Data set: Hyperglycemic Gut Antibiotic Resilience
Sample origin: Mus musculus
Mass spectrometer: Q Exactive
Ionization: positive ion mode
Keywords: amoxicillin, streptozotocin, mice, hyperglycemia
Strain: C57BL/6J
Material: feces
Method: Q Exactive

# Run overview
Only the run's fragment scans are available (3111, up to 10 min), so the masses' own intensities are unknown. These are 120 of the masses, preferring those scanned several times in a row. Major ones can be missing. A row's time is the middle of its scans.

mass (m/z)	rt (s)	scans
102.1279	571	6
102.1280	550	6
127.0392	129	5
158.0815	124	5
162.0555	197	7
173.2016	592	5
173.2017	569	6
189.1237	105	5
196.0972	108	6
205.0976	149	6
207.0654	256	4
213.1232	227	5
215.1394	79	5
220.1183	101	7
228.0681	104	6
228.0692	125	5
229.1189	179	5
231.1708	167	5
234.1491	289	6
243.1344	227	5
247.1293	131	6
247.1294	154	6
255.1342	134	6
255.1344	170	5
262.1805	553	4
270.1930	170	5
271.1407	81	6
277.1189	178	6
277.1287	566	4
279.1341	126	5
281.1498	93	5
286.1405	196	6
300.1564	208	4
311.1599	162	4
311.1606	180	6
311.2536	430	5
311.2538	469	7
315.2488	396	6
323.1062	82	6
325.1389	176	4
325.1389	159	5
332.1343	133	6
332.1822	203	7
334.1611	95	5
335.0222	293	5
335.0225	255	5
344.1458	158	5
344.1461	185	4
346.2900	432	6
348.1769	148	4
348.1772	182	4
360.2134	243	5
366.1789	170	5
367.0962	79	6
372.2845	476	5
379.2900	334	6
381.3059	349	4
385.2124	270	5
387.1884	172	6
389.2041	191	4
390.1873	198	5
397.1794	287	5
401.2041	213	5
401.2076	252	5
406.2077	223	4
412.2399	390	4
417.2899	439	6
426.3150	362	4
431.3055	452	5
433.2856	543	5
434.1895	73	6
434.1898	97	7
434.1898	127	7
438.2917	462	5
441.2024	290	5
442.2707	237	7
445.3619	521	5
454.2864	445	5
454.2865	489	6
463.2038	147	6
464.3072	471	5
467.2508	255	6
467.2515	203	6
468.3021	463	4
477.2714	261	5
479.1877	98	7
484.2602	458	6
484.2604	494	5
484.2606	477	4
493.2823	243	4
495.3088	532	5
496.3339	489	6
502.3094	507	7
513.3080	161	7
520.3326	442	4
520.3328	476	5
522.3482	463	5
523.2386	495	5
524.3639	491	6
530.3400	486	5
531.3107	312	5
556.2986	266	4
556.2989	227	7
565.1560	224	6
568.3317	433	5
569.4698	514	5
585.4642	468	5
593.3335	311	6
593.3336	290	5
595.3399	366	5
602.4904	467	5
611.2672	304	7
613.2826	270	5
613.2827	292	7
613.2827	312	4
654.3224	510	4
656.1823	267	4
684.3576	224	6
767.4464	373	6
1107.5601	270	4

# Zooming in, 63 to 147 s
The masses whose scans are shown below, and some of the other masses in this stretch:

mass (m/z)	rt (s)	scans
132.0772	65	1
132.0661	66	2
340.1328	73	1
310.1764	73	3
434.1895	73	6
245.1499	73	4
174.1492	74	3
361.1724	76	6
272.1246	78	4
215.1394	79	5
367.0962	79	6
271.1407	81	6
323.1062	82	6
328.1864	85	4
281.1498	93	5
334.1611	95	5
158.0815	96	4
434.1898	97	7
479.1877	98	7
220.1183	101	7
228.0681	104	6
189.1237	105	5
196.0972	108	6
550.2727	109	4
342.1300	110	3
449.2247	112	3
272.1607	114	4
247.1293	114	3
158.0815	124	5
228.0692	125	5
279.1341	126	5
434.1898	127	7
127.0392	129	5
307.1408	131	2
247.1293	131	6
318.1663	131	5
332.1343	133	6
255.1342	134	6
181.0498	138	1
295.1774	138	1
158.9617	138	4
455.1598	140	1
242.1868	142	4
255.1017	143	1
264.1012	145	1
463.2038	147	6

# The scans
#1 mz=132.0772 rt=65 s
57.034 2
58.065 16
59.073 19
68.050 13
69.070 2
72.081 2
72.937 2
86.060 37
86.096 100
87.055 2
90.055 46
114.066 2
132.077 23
Composition C4H10N3O2+; not identified further.

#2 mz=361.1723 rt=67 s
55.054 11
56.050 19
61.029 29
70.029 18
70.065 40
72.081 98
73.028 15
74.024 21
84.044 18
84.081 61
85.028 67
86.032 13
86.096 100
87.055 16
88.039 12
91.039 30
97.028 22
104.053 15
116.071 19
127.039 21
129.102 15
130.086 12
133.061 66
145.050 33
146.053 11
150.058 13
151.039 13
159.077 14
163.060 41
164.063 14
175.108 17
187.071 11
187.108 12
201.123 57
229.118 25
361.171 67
Likely formula C14H24N4O7 ([M+H]+, ion C14H25N4O7+). A better scan would help confirm this.
Fragment ions: 55.054: C4H7+; 56.050: C3H6N+; 61.029: C2H5O2+; 70.029: C3H4NO+; 70.065: C4H8N+; 72.081: C4H10N+; 73.028: C3H5O2+; 74.024: C2H4NO2+; 84.044: C4H6NO+; 84.081: C5H10N+; 85.028: C4H5O2+; 86.096: C5H12N+; 87.055: C3H7N2O+; 88.039: C3H6NO2+; 91.039: C3H7O3+; 97.028: C5H5O2+; 116.071: C5H10NO2+; 127.039: C6H7O3+; 129.102: C6H13N2O+; 130.086: C6H12NO2+; 133.061: C4H9N2O3+; 145.050: C6H9O4+; 151.039: C8H7O3+; 159.077: C6H11N2O3+; 163.060: C6H11O5+; 175.108: C7H15N2O3+; 187.071: C7H11N2O4+; 187.108: C8H15N2O3+; 201.123: C9H17N2O3+; 229.118: C10H17N2O4+; 361.171: C14H25N4O7+ precursor

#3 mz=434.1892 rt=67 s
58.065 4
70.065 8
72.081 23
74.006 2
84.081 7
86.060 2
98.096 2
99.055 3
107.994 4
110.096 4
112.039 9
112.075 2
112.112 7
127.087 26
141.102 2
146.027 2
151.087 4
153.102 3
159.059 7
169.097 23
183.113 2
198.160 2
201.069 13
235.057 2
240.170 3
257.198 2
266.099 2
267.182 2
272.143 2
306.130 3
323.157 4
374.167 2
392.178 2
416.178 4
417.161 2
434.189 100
Likely formula C17H31N5O4S2 ([M+H]+, ion C17H32N5O4S2+). Likely class: Carboxylic acids and derivatives.
Fragment ions: 58.065: C3H8N+; 70.065: C4H8N+; 72.081: C4H10N+; 74.006: C2H4NS+; 84.081: C5H10N+; 86.060: C4H8NO+; 98.096: C6H12N+; 99.055: C4H7N2O+; 107.994: C2H6NS2+; 110.096: C7H12N+; 112.039: C5H6NO2+; 112.075: C6H10NO+; 112.112: C7H14N+; 127.087: C6H11N2O+; 141.102: C7H13N2O+; 146.027: C5H8NO2S+; 151.087: C8H11N2O+; 153.102: C8H13N2O+; 159.059: C6H11N2OS+; 169.097: C8H13N2O2+; 183.113: C9H15N2O2+; 198.160: C10H20N3O+; 240.170: C12H22N3O2+; 257.198: C12H25N4O2+; 266.099: C9H20N3O2S2+; 267.182: C13H23N4O2+; 272.143: C12H22N3O2S+; 306.130: C12H24N3O2S2+; 323.157: C12H27N4O2S2+; 374.167: C15H28N5O2S2+; 392.178: C15H30N5O3S2+; 416.178: C17H30N5O3S2+; 417.161: C17H29N4O4S2+; 434.189: C17H32N5O4S2+ precursor

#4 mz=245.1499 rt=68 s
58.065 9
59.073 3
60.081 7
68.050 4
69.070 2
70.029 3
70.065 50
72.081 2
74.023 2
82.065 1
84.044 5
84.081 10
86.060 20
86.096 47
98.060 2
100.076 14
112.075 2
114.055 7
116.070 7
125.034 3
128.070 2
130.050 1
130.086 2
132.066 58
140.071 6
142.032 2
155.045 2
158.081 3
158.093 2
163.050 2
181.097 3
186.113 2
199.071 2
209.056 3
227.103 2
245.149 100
Likely formula C11H20N2O4 ([M+H]+, ion C11H21N2O4+). Likely class: Carboxylic acids and derivatives.
Possible structures for C11H20N2O4 [M+H]+ (probability): isoleucyl-hydroxyproline, CCC(C)C(N)C(=O)N1CC(O)CC1C(=O)O (0.10); CC(C)CC(N)C(=O)N1CC(O)CC1C(=O)O (0.09); none of these (0.81)
Fragment ions: 58.065: C3H8N+; 60.081: C3H10N+; 68.050: C4H6N+; 69.070: C5H9+; 70.029: C3H4NO+; 70.065: C4H8N+; 74.023: C2H4NO2+; 84.044: C4H6NO+; 84.081: C5H10N+; 86.060: C4H8NO+; 86.096: C5H12N+; 100.076: C5H10NO+; 114.055: C5H8NO2+; 116.070: C5H10NO2+; 125.034: C5H5N2O2+; 132.066: C5H10NO3+; 140.071: C7H10NO2+; 158.081: C7H12NO3+; 181.097: C9H13N2O2+; 245.149: C11H21N2O4+ precursor

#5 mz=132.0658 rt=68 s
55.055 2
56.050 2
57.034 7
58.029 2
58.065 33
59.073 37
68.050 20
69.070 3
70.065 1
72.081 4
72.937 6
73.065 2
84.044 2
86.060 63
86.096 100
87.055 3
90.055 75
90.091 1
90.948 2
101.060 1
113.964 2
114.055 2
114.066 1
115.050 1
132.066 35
Likely formula C5H9NO3 ([M+H]+, ion C5H10NO3+). Likely class: Carboxylic acids and derivatives.
Possible structures for C5H9NO3 [M+H]+ (probability): N-acetylalanine, CC(=O)NC(C)C(=O)O (0.47); N-Acetyl-beta-alanine, CC(=O)NCCC(=O)O (0.03); none of these (0.50)
Fragment ions: 57.034: C3H5O+; 58.065: C3H8N+; 68.050: C4H6N+; 86.060: C4H8NO+; 90.055: C3H8NO2+; 132.066: C5H10NO3+ precursor

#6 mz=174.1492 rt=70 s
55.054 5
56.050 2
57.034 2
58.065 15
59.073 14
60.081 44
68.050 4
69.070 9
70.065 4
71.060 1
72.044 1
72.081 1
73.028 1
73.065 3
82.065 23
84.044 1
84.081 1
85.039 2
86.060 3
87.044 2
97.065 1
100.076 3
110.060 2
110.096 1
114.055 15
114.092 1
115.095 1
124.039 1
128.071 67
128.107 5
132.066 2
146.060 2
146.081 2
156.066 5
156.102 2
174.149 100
Composition C9H20NO2+; not identified further.
Fragment ions: 55.054: C4H7+; 58.065: C3H8N+; 60.081: C3H10N+; 68.050: C4H6N+; 69.070: C5H9+; 70.065: C4H8N+; 73.065: C4H9O+; 82.065: C5H8N+; 86.060: C4H8NO+; 128.107: C7H14NO+; 174.149: C9H20NO2+ precursor

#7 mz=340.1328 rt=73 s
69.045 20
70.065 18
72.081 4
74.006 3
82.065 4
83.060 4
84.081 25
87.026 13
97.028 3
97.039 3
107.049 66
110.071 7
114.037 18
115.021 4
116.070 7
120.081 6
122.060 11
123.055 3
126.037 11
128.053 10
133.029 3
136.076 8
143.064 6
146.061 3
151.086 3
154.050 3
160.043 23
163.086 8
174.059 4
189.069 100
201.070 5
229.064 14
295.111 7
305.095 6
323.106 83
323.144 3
[M+H]+ of C15H21N3O4S; best candidate, uncertain: CC1(C)SC(CNC(=O)C(N)c2ccc(O)cc2)NC1C(=O)O. Likely class: Carboxylic acids and derivatives.
Possible structures for C15H21N3O4S [M+H]+ (probability): CC1(C)SC(CNC(=O)C(N)c2ccc(O)cc2)NC1C(=O)O (0.67); none of these (0.33)
Fragment ions: 69.045: C3H5N2+; 70.065: C4H8N+; 84.081: C5H10N+; 87.026: C4H7S+; 107.049: C7H7O+; 110.071: C5H8N3+; 114.037: C5H8NS+; 116.070: C5H10NO2+; 120.081: C8H10N+; 122.060: C7H8NO+; 126.037: C6H8NS+; 128.053: C6H10NS+; 136.076: C8H10NO+; 143.064: C6H11N2S+; 160.043: C6H10NO2S+; 163.086: C9H11N2O+; 174.059: C7H12NO2S+; 189.069: C7H13N2O2S+; 201.070: C8H13N2O2S+; 229.064: C9H13N2O3S+; 295.111: C14H19N2O3S+; 305.095: C15H17N2O3S+; 323.106: C15H19N2O4S+

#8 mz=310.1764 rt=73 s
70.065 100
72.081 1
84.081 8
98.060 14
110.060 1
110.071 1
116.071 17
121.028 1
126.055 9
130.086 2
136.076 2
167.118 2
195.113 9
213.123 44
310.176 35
Likely Pro-Pro-Pro, O=C(O)C1CCCN1C(=O)C1CCCN1C(=O)C1CCCN1 or a close isomer (C15H23N3O4, [M+H]+). Likely class: Polypeptides.
Fragment ions: 70.065: C4H8N+; 84.081: C5H10N+; 98.060: C5H8NO+; 116.071: C5H10NO2+; 126.055: C6H8NO2+; 195.113: C10H15N2O2+; 213.123: C10H17N2O3+; 310.176: C15H24N3O4+ precursor

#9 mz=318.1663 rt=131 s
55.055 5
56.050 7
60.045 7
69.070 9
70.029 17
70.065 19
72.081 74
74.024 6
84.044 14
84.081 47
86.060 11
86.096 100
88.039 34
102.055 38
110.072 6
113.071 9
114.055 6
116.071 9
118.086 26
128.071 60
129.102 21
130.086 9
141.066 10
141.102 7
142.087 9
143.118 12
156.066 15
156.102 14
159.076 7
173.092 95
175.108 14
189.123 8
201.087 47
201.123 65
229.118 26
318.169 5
Likely formula C13H23N3O6 ([M+H]+, ion C13H24N3O6+). A better scan would help confirm this.
Fragment ions: 55.055: C4H7+; 56.050: C3H6N+; 60.045: C2H6NO+; 69.070: C5H9+; 70.029: C3H4NO+; 70.065: C4H8N+; 72.081: C4H10N+; 74.024: C2H4NO2+; 84.044: C4H6NO+; 84.081: C5H10N+; 86.060: C4H8NO+; 86.096: C5H12N+; 88.039: C3H6NO2+; 102.055: C4H8NO2+; 110.072: C5H8N3+; 113.071: C5H9N2O+; 114.055: C5H8NO2+; 116.071: C5H10NO2+; 118.086: C5H12NO2+; 128.071: C6H10NO2+; 129.102: C6H13N2O+; 130.086: C6H12NO2+; 141.066: C6H9N2O2+; 141.102: C7H13N2O+; 142.087: C7H12NO2+; 143.118: C7H15N2O+; 156.066: C7H10NO3+; 156.102: C8H14NO2+; 159.076: C6H11N2O3+; 173.092: C7H13N2O3+; 175.108: C7H15N2O3+; 189.123: C8H17N2O3+; 201.087: C8H13N2O4+; 201.123: C9H17N2O3+; 229.118: C10H17N2O4+; 318.169: C13H24N3O6+ precursor

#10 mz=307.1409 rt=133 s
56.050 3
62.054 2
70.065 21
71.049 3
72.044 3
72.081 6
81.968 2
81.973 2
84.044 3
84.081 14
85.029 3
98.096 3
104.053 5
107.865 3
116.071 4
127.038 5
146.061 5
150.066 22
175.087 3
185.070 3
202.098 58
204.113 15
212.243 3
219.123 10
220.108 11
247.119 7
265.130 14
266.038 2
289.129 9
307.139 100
Mass differences fit H2O to 289.129, C2H2O to 265.130, C2H4O2 to 247.119. Tentative formulas, best first: C14H19N4O4+, score 0.84. The first would be C14H18N4O4 as [M+H]+. If C14H19N4O4+: fragment formulas: 289.129 C14H17N4O3+, 265.130 C12H17N4O3+, 247.119 C12H15N4O2+, 220.108 C11H14N3O2+, 219.123 C11H15N4O+, 204.113 C11H14N3O+, 202.098 C11H12N3O+, 185.070 C11H9N2O+, 175.087 C10H11N2O+, 150.066 C7H8N3O+, 146.061 C9H8NO+, 127.038 C6H7O3+, 116.071 C5H10NO2+, 98.096 C6H12N+, 85.029 C4H5O2+, 84.081 C5H10N+, 84.044 C4H6NO+, 72.081 C4H10N+, 72.044 C3H6NO+, 71.049 C4H7O+, 70.065 C4H8N+, 56.050 C3H6N+. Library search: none.

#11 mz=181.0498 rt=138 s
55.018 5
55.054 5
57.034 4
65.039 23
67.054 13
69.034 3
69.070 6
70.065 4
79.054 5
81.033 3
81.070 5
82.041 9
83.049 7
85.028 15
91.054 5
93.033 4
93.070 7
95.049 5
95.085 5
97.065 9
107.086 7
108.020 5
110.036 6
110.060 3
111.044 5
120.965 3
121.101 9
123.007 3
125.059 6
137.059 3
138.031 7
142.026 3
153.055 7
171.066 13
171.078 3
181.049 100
Mass differences fit CO to 153.055, CO2 to 137.059, C3H2O3 to 95.049. Low-mass fragments fit 93.070 C7H9+, 91.054 C7H7+, 85.028 C4H5O2+, 79.054 C6H7+, 67.054 C5H7+, 65.039 C5H5+, 57.034 C3H5O+, 55.054 C4H7+, 55.018 C3H3O+. Often a marker: 91.054 (benzyl or tropylium); isomers are possible. No confident formula. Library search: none.

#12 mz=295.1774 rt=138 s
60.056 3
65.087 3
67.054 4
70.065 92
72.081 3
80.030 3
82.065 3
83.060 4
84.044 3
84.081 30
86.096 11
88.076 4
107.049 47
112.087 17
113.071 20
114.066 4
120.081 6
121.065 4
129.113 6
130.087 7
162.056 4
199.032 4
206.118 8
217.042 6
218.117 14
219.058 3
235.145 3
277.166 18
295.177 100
Ion formula probably C14H23N4O3+. The call may need more than this one scan.
Fragment ions: 67.054: C5H7+; 70.065: C4H8N+; 83.060: C4H7N2+; 84.081: C5H10N+; 86.096: C5H12N+; 88.076: C4H10NO+; 107.049: C7H7O+; 112.087: C5H10N3+; 113.071: C5H9N2O+; 114.066: C4H8N3O+; 120.081: C8H10N+; 121.065: C8H9O+; 129.113: C5H13N4+; 130.087: C6H12NO2+; 162.056: C9H8NO2+; 206.118: C12H16NO2+; 218.117: C13H16NO2+; 277.166: C14H21N4O2+; 295.177: C14H23N4O3+ precursor

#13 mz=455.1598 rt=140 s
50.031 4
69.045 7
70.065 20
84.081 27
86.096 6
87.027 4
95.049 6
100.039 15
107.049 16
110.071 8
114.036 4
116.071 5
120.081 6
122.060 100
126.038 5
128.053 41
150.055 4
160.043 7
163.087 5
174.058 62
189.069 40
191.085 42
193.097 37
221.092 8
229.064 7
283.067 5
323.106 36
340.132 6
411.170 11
Likely formula C19H26N4O7S ([M+H]+, ion C19H27N4O7S+). A better scan would help confirm this.
Fragment ions: 69.045: C3H5N2+; 70.065: C4H8N+; 84.081: C5H10N+; 86.096: C5H12N+; 87.027: C4H7S+; 95.049: C6H7O+; 100.039: C4H6NO2+; 107.049: C7H7O+; 110.071: C5H8N3+; 114.036: C5H8NS+; 116.071: C5H10NO2+; 120.081: C8H10N+; 122.060: C7H8NO+; 126.038: C6H8NS+; 128.053: C6H10NS+; 150.055: C8H8NO2+; 160.043: C6H10NO2S+; 163.087: C9H11N2O+; 174.058: C7H12NO2S+; 193.097: C10H13N2O2+; 221.092: C11H13N2O3+; 283.067: C10H11N4O6+; 323.106: C15H19N2O4S+; 340.132: C15H22N3O4S+; 411.170: C18H27N4O5S+

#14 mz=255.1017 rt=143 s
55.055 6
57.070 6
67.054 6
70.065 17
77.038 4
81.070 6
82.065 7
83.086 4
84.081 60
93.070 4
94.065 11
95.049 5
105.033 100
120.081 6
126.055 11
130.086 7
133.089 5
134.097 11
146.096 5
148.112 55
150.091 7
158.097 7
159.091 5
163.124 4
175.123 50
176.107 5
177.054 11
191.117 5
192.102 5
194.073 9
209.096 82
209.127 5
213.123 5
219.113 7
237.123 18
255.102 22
Mass differences fit CH2O2 to 209.096, C6H6 to 177.054. Low-mass fragments fit 148.112 C10H14N+, 134.097 C9H12N+, 120.081 C8H10N+, 94.065 C6H8N+, 84.081 C5H10N+, 82.065 C5H8N+, 81.070 C6H9+, 70.065 C4H8N+, 67.054 C5H7+, 57.070 C4H9+, 55.055 C4H7+. Often a marker: 84.081 (lysine or pipecolate immonium), 70.065 (proline immonium); isomers are possible. No confident formula. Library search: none.

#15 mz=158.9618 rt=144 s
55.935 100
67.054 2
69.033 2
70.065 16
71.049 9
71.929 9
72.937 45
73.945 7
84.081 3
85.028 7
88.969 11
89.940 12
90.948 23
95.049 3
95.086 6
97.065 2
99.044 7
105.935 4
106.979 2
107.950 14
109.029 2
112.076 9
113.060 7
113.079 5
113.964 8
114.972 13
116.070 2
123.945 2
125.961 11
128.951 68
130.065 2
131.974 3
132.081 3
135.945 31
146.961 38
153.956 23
Reads as salt cluster ion.

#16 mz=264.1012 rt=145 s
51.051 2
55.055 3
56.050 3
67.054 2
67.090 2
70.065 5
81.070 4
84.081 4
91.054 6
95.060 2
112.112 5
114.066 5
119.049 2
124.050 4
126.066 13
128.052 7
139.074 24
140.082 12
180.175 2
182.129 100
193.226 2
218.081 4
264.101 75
Low-mass fragments fit 140.082 C6H10N3O+, 112.112 C7H14N+, 91.054 C7H7+. Tentative formulas, best first: C9H18N3O4S+, score 0.31. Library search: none.

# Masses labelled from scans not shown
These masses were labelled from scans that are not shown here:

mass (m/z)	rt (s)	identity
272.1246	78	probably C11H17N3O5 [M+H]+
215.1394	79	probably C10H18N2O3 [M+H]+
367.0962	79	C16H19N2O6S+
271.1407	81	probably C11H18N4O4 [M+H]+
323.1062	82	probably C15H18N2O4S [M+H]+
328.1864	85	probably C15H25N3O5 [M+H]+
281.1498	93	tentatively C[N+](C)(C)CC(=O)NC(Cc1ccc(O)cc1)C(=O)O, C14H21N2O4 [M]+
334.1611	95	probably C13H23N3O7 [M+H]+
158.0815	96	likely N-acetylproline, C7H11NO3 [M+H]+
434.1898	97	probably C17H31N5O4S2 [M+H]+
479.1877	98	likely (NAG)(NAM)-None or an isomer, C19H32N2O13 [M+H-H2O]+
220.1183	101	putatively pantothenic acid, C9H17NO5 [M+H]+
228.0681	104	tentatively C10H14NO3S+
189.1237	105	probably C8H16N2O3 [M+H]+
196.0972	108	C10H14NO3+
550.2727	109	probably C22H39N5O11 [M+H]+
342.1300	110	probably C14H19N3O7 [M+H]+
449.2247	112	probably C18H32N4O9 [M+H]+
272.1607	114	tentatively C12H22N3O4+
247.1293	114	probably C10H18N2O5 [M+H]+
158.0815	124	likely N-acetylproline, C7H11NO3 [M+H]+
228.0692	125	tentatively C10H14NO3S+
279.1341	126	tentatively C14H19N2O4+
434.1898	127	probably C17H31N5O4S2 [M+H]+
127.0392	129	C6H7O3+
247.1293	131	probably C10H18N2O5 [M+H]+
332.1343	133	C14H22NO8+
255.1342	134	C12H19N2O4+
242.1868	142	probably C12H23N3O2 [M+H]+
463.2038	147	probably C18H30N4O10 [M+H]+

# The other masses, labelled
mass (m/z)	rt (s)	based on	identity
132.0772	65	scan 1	probably C4H10N3O2+
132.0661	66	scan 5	probably C5H9NO3 [M+H]+
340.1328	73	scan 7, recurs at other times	tentatively CC1(C)SC(CNC(=O)C(N)c2ccc(O)cc2)NC1C(=O)O, C15H21N3O4S [M+H]+ (perhaps background, or a peak's tail)
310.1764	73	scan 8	likely Pro-Pro-Pro or an isomer, C15H23N3O4 [M+H]+
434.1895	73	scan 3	probably C17H31N5O4S2 [M+H]+
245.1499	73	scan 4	probably C11H20N2O4 [M+H]+
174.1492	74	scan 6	C9H20NO2+
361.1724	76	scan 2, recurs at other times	probably C14H24N4O7 [M+H]+ (perhaps background, or a peak's tail)
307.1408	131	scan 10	not assigned
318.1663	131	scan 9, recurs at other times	probably C13H23N3O6 [M+H]+ (perhaps background, or a peak's tail)
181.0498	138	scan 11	not assigned
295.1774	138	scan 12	tentatively C14H23N4O3+
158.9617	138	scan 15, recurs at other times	probably a salt cluster ion (perhaps background, or a peak's tail)
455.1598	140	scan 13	probably C19H26N4O7S [M+H]+
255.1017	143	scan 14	not assigned
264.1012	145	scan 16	not assigned